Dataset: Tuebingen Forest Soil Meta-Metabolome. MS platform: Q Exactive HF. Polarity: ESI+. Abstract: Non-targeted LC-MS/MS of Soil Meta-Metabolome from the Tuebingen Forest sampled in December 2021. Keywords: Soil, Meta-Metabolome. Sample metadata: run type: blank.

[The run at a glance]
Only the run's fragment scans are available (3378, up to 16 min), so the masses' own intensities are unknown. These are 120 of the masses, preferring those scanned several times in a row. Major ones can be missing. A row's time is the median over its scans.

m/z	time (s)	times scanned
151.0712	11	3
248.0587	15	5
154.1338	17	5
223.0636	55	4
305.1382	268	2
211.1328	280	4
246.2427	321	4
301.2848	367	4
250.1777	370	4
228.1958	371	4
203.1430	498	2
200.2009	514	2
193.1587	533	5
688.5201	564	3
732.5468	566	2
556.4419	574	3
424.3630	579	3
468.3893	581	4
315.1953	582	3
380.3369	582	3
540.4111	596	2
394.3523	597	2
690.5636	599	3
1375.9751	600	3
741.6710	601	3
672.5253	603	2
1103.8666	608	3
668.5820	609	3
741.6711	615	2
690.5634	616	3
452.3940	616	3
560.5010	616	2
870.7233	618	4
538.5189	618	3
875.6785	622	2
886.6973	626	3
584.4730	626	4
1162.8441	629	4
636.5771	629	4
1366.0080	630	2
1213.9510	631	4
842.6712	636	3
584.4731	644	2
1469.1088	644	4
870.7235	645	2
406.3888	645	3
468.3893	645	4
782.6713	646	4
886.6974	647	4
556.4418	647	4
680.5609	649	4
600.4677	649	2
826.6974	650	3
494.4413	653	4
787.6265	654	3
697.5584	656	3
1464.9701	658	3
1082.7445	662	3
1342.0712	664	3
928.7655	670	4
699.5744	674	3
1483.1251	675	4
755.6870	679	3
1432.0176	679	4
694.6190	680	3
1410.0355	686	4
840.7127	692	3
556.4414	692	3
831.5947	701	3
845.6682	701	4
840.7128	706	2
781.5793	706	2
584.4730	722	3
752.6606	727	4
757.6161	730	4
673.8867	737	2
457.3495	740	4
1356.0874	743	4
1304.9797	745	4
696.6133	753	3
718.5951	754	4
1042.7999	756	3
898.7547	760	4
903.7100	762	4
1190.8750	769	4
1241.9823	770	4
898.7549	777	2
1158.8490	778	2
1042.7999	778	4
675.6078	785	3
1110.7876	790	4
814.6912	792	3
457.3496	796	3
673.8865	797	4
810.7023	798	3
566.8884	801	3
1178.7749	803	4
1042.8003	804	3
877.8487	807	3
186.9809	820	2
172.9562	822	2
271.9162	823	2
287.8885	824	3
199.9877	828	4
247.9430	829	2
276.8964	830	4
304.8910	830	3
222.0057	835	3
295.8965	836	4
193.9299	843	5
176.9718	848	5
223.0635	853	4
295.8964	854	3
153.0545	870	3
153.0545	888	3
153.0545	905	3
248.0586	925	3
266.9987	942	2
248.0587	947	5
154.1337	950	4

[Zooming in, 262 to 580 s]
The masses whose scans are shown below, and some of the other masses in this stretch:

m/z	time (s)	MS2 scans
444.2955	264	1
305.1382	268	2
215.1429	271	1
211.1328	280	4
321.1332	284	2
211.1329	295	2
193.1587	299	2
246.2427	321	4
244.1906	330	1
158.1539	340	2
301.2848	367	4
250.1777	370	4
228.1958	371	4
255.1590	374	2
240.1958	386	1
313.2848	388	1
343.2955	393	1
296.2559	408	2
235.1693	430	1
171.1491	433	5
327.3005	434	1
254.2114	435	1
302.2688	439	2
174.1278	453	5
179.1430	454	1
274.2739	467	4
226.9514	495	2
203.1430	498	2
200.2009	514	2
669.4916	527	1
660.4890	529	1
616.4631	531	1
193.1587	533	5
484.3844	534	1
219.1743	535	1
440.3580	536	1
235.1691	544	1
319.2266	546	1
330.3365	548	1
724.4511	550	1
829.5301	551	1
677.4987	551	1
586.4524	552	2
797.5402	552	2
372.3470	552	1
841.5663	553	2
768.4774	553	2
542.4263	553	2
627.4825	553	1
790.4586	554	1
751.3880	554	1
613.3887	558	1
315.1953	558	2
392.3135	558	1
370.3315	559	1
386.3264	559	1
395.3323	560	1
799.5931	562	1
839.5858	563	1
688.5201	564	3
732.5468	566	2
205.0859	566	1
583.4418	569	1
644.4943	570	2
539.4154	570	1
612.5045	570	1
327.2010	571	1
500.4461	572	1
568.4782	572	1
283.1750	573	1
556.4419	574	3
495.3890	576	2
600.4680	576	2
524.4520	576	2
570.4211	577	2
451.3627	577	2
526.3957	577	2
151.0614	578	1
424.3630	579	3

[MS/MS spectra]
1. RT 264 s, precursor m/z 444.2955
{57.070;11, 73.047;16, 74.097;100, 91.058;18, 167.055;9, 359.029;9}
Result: By mass alone: 74.097 C4H12N+, 57.070 C4H9+. Ranked ion formulas (unconfirmed): C23H42NO7+ 0.45.

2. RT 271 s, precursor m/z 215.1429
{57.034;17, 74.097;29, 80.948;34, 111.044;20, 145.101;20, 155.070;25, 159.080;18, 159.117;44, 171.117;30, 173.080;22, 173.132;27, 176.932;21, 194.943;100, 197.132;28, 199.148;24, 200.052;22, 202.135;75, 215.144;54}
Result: Composition C15H19O+; not identified further. A better scan would help confirm this.

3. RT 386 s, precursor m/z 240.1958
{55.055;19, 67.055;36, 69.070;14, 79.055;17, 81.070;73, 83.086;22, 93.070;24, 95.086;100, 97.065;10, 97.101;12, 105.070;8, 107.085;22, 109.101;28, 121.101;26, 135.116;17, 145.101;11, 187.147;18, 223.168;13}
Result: Composition C14H26NO2+; not identified further.
Peaks:
  145.101: C11H13+
  121.101: C9H13+
  109.101: C8H13+
  107.085: C8H11+
  105.070: C8H9+
  97.101: C7H13+
  97.065: C6H9O+
  95.086: C7H11+
  93.070: C7H9+
  83.086: C6H11+
  81.070: C6H9+
  79.055: C6H7+
  69.070: C5H9+
  67.055: C5H7+
  55.055: C4H7+

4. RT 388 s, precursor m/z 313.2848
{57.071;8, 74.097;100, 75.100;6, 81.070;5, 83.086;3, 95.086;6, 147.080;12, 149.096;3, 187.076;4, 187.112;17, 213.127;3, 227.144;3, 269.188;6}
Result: Composition C18H37N2O2+; not identified further. Another ion of the same compound would help confirm this.
Peaks:
  147.080: C10H11O+
  95.086: C7H11+
  81.070: C6H9+
  74.097: C4H12N+
  57.071: C4H9+

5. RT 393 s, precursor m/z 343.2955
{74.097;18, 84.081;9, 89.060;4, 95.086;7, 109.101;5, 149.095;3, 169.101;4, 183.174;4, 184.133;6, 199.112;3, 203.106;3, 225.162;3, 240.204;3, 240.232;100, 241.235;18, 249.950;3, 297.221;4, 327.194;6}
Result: Composition C19H39N2O3+; not identified further. Class: Carboxylic acids and derivatives.
Peaks:
  240.232: C15H30NO+
  184.133: C10H18NO2+
  109.101: C8H13+
  95.086: C7H11+
  84.081: C5H10N+
  74.097: C4H12N+

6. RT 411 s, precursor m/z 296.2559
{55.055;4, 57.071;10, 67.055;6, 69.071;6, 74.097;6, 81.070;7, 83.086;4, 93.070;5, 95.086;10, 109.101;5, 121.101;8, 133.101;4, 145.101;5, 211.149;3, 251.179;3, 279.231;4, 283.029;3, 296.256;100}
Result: Composition C16H35NNaO2+; not identified further. Another ion of the same compound would help confirm this.
Peaks:
  296.256: precursor
  279.231: C16H32NaO2+
  121.101: C9H13+
  109.101: C8H13+
  95.086: C7H11+
  93.070: C7H9+
  83.086: C6H11+
  81.070: C6H9+
  74.097: C4H12N+
  69.071: C5H9+
  67.055: C5H7+
  57.071: C4H9+
  55.055: C4H7+

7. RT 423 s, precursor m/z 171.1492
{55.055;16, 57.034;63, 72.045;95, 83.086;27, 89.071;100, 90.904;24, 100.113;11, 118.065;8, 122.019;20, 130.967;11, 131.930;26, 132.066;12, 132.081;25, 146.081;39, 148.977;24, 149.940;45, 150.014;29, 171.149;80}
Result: C9H19N2O+; most likely C9H18N2O as [M+H]+. No structure assigned.
Peaks:
  171.149: precursor
  100.113: C6H14N+
  89.071: C3H9N2O+
  83.086: C6H11+
  72.045: C3H6NO+
  57.034: C3H5O+
  55.055: C4H7+

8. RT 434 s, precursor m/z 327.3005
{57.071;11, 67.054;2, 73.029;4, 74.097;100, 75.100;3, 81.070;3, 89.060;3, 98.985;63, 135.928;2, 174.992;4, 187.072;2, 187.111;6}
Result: Composition C19H39N2O2+; not identified further.
Peaks:
  74.097: C4H12N+
  57.071: C4H9+

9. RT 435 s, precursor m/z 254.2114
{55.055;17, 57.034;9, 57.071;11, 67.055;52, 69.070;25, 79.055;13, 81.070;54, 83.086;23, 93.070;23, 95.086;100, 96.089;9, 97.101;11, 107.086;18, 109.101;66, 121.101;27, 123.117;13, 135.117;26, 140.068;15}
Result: Composition C15H28NO2+; not identified further.
Peaks:
  135.117: C10H15+
  123.117: C9H15+
  121.101: C9H13+
  109.101: C8H13+
  107.086: C8H11+
  97.101: C7H13+
  95.086: C7H11+
  93.070: C7H9+
  83.086: C6H11+
  81.070: C6H9+
  79.055: C6H7+
  69.070: C5H9+
  67.055: C5H7+
  57.071: C4H9+
  57.034: C3H5O+
  55.055: C4H7+

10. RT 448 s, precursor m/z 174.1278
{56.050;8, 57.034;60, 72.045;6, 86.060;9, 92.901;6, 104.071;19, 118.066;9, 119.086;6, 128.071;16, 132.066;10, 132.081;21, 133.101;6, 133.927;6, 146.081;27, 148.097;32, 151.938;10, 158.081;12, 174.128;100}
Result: Ion formula probably C12H16N+. Some main peaks are unassigned, so the spectrum may be mixed.

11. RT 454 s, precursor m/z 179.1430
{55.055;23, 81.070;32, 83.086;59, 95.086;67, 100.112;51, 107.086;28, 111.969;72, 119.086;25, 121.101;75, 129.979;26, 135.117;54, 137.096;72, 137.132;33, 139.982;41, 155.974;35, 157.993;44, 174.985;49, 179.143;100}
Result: Composition C12H19O+; not identified further.
Peaks:
  179.143: precursor
  137.132: C10H17+
  137.096: C9H13O+
  135.117: C10H15+
  121.101: C9H13+
  119.086: C9H11+
  107.086: C8H11+
  95.086: C7H11+
  83.086: C6H11+
  81.070: C6H9+
  55.055: C4H7+

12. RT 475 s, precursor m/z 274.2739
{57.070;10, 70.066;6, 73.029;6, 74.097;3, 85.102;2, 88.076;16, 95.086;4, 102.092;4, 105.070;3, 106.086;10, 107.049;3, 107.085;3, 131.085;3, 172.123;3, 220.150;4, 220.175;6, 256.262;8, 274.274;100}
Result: [M+H]+ of C16H35NO2. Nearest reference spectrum Lauryldiethanolamine, CCCCCCCCCCCCN(CCO)CCO; the fit is partial, so an isomer is as likely. The spectrum does not place double bonds or branches.
Peaks:
  274.274: precursor
  106.086: C4H12NO2+
  102.092: C5H12NO+
  88.076: C4H10NO+
  85.102: C6H13+
  70.066: C4H8N+
  57.070: C4H9+

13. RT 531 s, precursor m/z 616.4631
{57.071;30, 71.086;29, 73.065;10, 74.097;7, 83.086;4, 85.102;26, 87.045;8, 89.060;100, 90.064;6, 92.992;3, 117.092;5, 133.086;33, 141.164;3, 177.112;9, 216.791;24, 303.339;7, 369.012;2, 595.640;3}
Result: C30H66NO11+; most likely C30H62O11 as [M+NH4]+. No structure assigned. Class: Organooxygen compounds.
Peaks:
  177.112: C8H17O4+
  133.086: C6H13O3+
  117.092: C6H13O2+
  89.060: C4H9O2+
  87.045: C4H7O2+
  85.102: C6H13+
  73.065: C4H9O+
  71.086: C5H11+
  57.071: C4H9+
Chance of each structure for C30H62O11 [M+NH4]+:
  CCCCCCCCCCOCCOCCOCCOCCOCCOCCOCCOCCOCCOCCO: 0.46
  not listed: 0.54

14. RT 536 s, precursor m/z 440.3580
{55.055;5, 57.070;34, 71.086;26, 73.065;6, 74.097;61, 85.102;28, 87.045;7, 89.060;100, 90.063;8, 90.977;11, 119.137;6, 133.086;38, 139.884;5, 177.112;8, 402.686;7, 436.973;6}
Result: Composition C22H50NO7+; not identified further. Class: Organooxygen compounds.
Peaks:
  177.112: C8H17O4+
  133.086: C6H13O3+
  89.060: C4H9O2+
  87.045: C4H7O2+
  85.102: C6H13+
  73.065: C4H9O+
  71.086: C5H11+
  57.070: C4H9+
  55.055: C4H7+

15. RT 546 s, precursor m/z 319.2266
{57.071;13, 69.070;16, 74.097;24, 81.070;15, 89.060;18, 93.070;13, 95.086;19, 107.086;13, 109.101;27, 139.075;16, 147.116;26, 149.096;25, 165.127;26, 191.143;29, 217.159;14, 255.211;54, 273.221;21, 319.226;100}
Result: C20H31O3+; most likely C20H30O3 as [M+H]+. No structure assigned.
Peaks:
  319.226: precursor
  255.211: C19H27+
  217.159: C15H21O+
  191.143: C13H19O+
  165.127: C11H17O+
  149.096: C10H13O+
  139.075: C8H11O2+
  109.101: C8H13+
  107.086: C8H11+
  95.086: C7H11+
  93.070: C7H9+
  81.070: C6H9+
  69.070: C5H9+
  57.071: C4H9+
Chance of each structure for C20H30O3 [M+H]+:
  Isosteviol, CC12CCC3C(CCC4C(C)(C(=O)O)CCCC34C)(CC1=O)C2: 0.22
  Steviol, C=C1CC23CCC4C(C)(C(=O)O)CCCC4(C)C2CCC1(O)C3: 0.22
  CC12CCC3C(CCC4C(C)(C(=O)O)CCCC43C)(C1)C(=O)C2: 0.04
  CC(C)C1=CC2=C(O)CC3C(C)(C(=O)O)CCCC3(C)C2CC1: 0.04
  not listed: 0.48

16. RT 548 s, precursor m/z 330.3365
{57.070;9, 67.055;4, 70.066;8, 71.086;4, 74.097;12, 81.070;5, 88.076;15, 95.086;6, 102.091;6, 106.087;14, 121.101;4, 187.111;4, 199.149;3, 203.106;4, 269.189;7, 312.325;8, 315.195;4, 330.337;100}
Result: C20H44NO2+; most likely C20H43NO2 as [M+H]+. No structure assigned.
Peaks:
  330.337: precursor
  121.101: C9H13+
  106.087: C4H12NO2+
  102.091: C5H12NO+
  95.086: C7H11+
  88.076: C4H10NO+
  81.070: C6H9+
  74.097: C4H12N+
  71.086: C5H11+
  70.066: C4H8N+
  67.055: C5H7+
  57.070: C4H9+
Chance of each structure:
  2-[hexadecyl(2-hydroxyethyl)amino]ethanol, CCCCCCCCCCCCCCCCN(CCO)CCO as [M+H]+: 0.38
  eicosanoate, CCCCCCCCCCCCCCCCCCCC(=O)O as [M+NH4]+: 0.11
  Methyl nonadecanoate, CCCCCCCCCCCCCCCCCCC(=O)OC as [M+NH4]+: 0.07
  not listed: 0.44

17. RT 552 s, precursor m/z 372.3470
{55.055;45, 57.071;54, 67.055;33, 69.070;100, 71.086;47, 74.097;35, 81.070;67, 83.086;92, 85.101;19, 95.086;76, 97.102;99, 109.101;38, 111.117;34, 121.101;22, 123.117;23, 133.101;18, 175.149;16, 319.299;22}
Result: Composition C22H46NO3+; not identified further.
Peaks:
  175.149: C13H19+
  133.101: C10H13+
  123.117: C9H15+
  121.101: C9H13+
  111.117: C8H15+
  109.101: C8H13+
  97.102: C7H13+
  95.086: C7H11+
  85.101: C6H13+
  83.086: C6H11+
  81.070: C6H9+
  71.086: C5H11+
  69.070: C5H9+
  67.055: C5H7+
  57.071: C4H9+
  55.055: C4H7+

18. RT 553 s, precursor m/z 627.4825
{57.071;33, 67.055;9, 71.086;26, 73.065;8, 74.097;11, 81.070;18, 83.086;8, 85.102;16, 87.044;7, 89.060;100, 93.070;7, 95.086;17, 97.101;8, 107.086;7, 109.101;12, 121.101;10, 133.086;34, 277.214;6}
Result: Composition C36H67O8+; not identified further. Class: Fatty Acyls. A better scan would help confirm this.
Peaks:
  121.101: C9H13+
  109.101: C8H13+
  107.086: C8H11+
  97.101: C7H13+
  95.086: C7H11+
  93.070: C7H9+
  87.044: C4H7O2+
  85.102: C6H13+
  83.086: C6H11+
  81.070: C6H9+
  73.065: C4H9O+
  71.086: C5H11+
  67.055: C5H7+
  57.071: C4H9+

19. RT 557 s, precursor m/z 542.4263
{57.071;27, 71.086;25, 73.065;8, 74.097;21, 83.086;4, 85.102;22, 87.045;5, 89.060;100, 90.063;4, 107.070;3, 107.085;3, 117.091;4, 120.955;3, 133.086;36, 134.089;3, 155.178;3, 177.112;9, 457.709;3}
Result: Composition C27H60NO9+; not identified further. Class: Organooxygen compounds.
Peaks:
  133.086: C6H13O3+
  117.091: C6H13O2+
  89.060: C4H9O2+
  87.045: C4H7O2+
  85.102: C6H13+
  83.086: C6H11+
  73.065: C4H9O+
  71.086: C5H11+
  57.071: C4H9+

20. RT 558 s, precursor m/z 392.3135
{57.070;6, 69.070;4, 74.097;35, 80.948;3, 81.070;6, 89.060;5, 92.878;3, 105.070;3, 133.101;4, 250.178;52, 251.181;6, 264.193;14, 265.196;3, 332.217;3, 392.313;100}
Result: Composition C22H43NNaO3+; not identified further. Another ion of the same compound would help confirm this.
Peaks:
  392.313: precursor
  264.193: C14H27NNaO2+
  250.178: C13H25NNaO2+
  133.101: C10H13+
  105.070: C8H9+
  81.070: C6H9+
  74.097: C4H12N+
  69.070: C5H9+
  57.070: C4H9+

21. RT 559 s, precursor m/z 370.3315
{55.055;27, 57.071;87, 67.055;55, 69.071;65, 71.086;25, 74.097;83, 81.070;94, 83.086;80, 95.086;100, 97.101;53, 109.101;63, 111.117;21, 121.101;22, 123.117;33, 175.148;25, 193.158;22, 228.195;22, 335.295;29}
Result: Composition C22H44NO3+; not identified further.
Peaks:
  335.295: C22H39O2+
  175.148: C13H19+
  123.117: C9H15+
  121.101: C9H13+
  111.117: C8H15+
  109.101: C8H13+
  97.101: C7H13+
  95.086: C7H11+
  83.086: C6H11+
  81.070: C6H9+
  71.086: C5H11+
  69.071: C5H9+
  67.055: C5H7+
  57.071: C4H9+
  55.055: C4H7+

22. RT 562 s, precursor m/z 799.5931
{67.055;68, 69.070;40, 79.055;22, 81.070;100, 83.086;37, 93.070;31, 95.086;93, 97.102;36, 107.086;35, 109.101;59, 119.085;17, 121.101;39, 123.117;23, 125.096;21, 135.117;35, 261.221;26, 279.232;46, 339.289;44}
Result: By mass alone: 125.096 C8H13O+, 123.117 C9H15+, 121.101 C9H13+, 109.101 C8H13+, 107.086 C8H11+, 97.102 C7H13+, 95.086 C7H11+, 93.070 C7H9+, 83.086 C6H11+, 81.070 C6H9+, 79.055 C6H7+, 69.070 C5H9+, 67.055 C5H7+.

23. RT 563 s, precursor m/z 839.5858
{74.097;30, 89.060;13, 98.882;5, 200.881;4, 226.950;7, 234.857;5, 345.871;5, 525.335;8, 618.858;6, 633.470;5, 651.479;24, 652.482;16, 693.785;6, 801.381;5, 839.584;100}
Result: By mass alone: 89.060 C4H9O2+, 74.097 C4H12N+. Commonly read as 89.060 (polyethylene glycol unit), though other structures fit.

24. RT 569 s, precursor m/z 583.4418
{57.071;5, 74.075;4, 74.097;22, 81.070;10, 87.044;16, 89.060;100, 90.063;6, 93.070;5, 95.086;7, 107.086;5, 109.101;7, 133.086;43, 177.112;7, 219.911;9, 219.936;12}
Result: [M+H]+ of C30H62O10; probably Polidocanol, CCCCCCCCCCCCOCCOCCOCCOCCOCCOCCOCCOCCOCCO or a near isomer. Class: Organooxygen compounds.
Peaks:
  177.112: C8H17O4+
  133.086: C6H13O3+
  109.101: C8H13+
  107.086: C8H11+
  95.086: C7H11+
  93.070: C7H9+
  89.060: C4H9O2+
  87.044: C4H7O2+
  81.070: C6H9+
  57.071: C4H9+

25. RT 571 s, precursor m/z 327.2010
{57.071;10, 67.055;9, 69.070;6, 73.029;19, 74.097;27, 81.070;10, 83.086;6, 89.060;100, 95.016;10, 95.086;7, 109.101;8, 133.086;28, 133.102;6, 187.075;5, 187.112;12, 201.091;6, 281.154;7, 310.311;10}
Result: C14H30O8, seen as [M+H]+; assigned to heptaethylene glycol, OCCOCCOCCOCCOCCOCCOCCO. Class: Organooxygen compounds.
Peaks:
  133.102: C10H13+
  133.086: C6H13O3+ (piece *CCOCCOCCO)
  109.101: C8H13+
  95.086: C7H11+
  89.060: C4H9O2+ (piece *CCOCCO)
  83.086: C6H11+
  81.070: C6H9+
  73.029: C3H5O2+
  69.070: C5H9+
  67.055: C5H7+
  57.071: C4H9+
Chance of each structure for C14H30O8 [M+H]+:
  heptaethylene glycol, OCCOCCOCCOCCOCCOCCOCCO: 0.95
  not listed: 0.05

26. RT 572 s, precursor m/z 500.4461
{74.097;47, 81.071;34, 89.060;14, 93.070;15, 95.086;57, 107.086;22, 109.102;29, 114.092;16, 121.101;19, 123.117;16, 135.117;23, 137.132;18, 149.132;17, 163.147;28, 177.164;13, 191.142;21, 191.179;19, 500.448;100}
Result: C33H58NO2+; most likely C33H57NO2 as [M+H]+. No structure assigned.
Peaks:
  500.448: precursor
  191.179: C14H23+
  177.164: C13H21+
  149.132: C11H17+
  137.132: C10H17+
  135.117: C10H15+
  123.117: C9H15+
  121.101: C9H13+
  114.092: C6H12NO+
  109.102: C8H13+
  107.086: C8H11+
  95.086: C7H11+
  93.070: C7H9+
  81.071: C6H9+
  74.097: C4H12N+

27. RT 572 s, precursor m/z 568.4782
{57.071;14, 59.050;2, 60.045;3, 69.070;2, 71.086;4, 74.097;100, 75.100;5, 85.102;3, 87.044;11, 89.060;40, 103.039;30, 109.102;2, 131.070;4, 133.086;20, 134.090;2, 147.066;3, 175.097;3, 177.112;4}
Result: Composition C30H66NO8+; not identified further. Class: Organooxygen compounds.
Peaks:
  131.070: C6H11O3+
  103.039: C4H7O3+
  87.044: C4H7O2+
  71.086: C5H11+
  57.071: C4H9+

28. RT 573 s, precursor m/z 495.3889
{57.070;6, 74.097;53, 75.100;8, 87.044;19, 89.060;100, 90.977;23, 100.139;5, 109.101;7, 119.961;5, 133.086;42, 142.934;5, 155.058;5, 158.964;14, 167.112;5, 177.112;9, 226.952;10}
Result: Composition C26H55O8+; not identified further. Another ion of the same compound would help confirm this.
Peaks:
  177.112: C8H17O4+
  133.086: C6H13O3+
  109.101: C8H13+
  89.060: C4H9O2+
  87.044: C4H7O2+
  57.070: C4H9+

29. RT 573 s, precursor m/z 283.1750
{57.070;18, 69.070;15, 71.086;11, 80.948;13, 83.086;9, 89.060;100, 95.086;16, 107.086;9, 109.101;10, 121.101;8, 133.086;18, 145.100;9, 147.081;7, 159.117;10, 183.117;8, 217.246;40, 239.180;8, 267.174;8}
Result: [M+H]+ of C12H26O7; best candidate, uncertain: Hexaethylene glycol, OCCOCCOCCOCCOCCOCCO.
Peaks:
  147.081: C10H11O+
  133.086: C6H13O3+
  121.101: C9H13+
  109.101: C8H13+
  107.086: C8H11+
  95.086: C7H11+
  89.060: C4H9O2+
  83.086: C6H11+
  71.086: C5H11+
  69.070: C5H9+
  57.070: C4H9+
Chance of each structure for C12H26O7 [M+H]+:
  Hexaethylene glycol, OCCOCCOCCOCCOCCOCCO: 0.57
  not listed: 0.43

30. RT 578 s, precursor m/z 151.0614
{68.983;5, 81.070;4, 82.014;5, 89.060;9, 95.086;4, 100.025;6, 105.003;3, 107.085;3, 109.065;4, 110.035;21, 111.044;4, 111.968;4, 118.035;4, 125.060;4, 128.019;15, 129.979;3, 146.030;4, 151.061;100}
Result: Ion formula probably C6H7N4O+.

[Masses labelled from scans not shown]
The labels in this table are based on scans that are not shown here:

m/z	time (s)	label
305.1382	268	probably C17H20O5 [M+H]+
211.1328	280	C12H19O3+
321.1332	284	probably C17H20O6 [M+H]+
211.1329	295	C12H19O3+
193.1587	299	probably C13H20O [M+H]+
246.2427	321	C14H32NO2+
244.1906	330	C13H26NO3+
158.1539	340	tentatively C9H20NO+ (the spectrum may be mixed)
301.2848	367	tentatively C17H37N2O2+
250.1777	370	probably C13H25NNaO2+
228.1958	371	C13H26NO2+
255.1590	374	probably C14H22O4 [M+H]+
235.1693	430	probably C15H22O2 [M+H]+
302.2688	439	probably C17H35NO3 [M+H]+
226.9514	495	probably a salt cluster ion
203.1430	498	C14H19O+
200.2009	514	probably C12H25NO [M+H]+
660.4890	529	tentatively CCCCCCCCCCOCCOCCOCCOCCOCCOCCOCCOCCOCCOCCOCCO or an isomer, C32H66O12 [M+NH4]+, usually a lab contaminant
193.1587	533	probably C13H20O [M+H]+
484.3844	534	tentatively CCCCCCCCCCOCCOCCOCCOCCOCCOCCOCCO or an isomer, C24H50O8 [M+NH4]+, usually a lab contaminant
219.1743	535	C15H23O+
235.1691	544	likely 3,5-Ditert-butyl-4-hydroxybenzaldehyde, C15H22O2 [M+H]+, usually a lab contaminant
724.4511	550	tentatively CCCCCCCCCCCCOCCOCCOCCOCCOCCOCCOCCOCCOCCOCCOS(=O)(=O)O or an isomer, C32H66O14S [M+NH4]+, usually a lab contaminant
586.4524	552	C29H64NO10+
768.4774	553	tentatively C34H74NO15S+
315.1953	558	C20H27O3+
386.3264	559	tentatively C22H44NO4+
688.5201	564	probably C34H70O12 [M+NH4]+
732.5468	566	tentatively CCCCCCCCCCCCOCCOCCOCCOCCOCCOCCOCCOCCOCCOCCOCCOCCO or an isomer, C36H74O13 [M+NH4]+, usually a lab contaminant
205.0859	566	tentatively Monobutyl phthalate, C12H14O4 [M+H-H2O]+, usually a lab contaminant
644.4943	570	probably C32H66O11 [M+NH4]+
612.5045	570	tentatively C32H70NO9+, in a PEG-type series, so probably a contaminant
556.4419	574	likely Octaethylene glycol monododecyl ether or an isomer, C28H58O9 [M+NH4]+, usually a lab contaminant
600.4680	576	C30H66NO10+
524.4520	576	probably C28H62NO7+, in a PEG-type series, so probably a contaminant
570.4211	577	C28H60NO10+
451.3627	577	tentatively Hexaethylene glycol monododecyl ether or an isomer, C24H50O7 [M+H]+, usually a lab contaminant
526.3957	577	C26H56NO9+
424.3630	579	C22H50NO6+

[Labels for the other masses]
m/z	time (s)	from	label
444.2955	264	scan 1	unlabelled
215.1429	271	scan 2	probably C15H19O+
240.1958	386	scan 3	C14H26NO2+
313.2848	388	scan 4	probably C18H37N2O2+
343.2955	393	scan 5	C19H39N2O3+
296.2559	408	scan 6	probably C16H35NNaO2+
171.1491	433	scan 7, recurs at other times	probably C9H18N2O [M+H]+ (perhaps background, or a peak's tail)
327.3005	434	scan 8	C19H39N2O2+
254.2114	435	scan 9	C15H28NO2+
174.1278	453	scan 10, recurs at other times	tentatively C12H16N+ (the spectrum may be mixed) (perhaps background, or a peak's tail)
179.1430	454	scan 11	C12H19O+
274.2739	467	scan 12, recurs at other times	tentatively Lauryldiethanolamine or an isomer, C16H35NO2 [M+H]+, usually a lab contaminant (perhaps background, or a peak's tail)
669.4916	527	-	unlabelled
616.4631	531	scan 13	probably C30H62O11 [M+NH4]+, in a PEG-type series, so probably a contaminant
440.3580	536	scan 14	C22H50NO7+, in a PEG-type series, so probably a contaminant
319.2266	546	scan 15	probably C20H30O3 [M+H]+
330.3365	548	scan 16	probably C20H43NO2 [M+H]+
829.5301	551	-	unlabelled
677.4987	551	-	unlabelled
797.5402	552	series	probably a PEG-type polymer or detergent, in a series 44.026 Da apart in neutral mass
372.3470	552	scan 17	C22H46NO3+
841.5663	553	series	probably a PEG-type polymer or detergent, in a series 44.026 Da apart in neutral mass
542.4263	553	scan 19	C27H60NO9+
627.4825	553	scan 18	probably C36H67O8+
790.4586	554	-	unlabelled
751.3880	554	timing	probably [M+2Na-H]+ of the molecule that gives 724.4511 (C32H66O14S), usually a lab contaminant
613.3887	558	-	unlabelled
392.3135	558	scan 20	probably C22H43NNaO3+
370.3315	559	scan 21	C22H44NO3+
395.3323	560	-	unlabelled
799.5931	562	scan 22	unlabelled
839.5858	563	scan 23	unlabelled
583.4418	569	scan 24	likely Polidocanol or an isomer, C30H62O10 [M+H]+, usually a lab contaminant
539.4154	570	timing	probably [M+H]+ of the molecule that gives 556.4419 (likely Octaethylene glycol monododecyl ether or an isomer), usually a lab contaminant
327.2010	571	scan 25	heptaethylene glycol, C14H30O8 [M+H]+, usually a lab contaminant
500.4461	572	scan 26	probably C33H57NO2 [M+H]+
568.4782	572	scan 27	C30H66NO8+, in a PEG-type series, so probably a contaminant
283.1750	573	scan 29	tentatively Hexaethylene glycol, C12H26O7 [M+H]+, usually a lab contaminant
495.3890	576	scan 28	probably C26H55O8+, in a PEG-type series, so probably a contaminant
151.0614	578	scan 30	tentatively C6H7N4O+

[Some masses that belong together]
- At 550 s, 2 masses probably come from one molecule, tentatively CCCCCCCCCCCCOCCOCCOCCOCCOCCOCCOCCOCCOCCOCCOS(=O)(=O)O or an isomer (C32H66O14S), usually a lab contaminant: 724.4511 [M+NH4]+ and 751.3880 [M+2Na-H]+.
- At 574 s, 2 masses probably come from one molecule, likely Octaethylene glycol monododecyl ether or an isomer (C28H58O9), usually a lab contaminant: 556.4419 [M+NH4]+ and 539.4154 [M+H]+.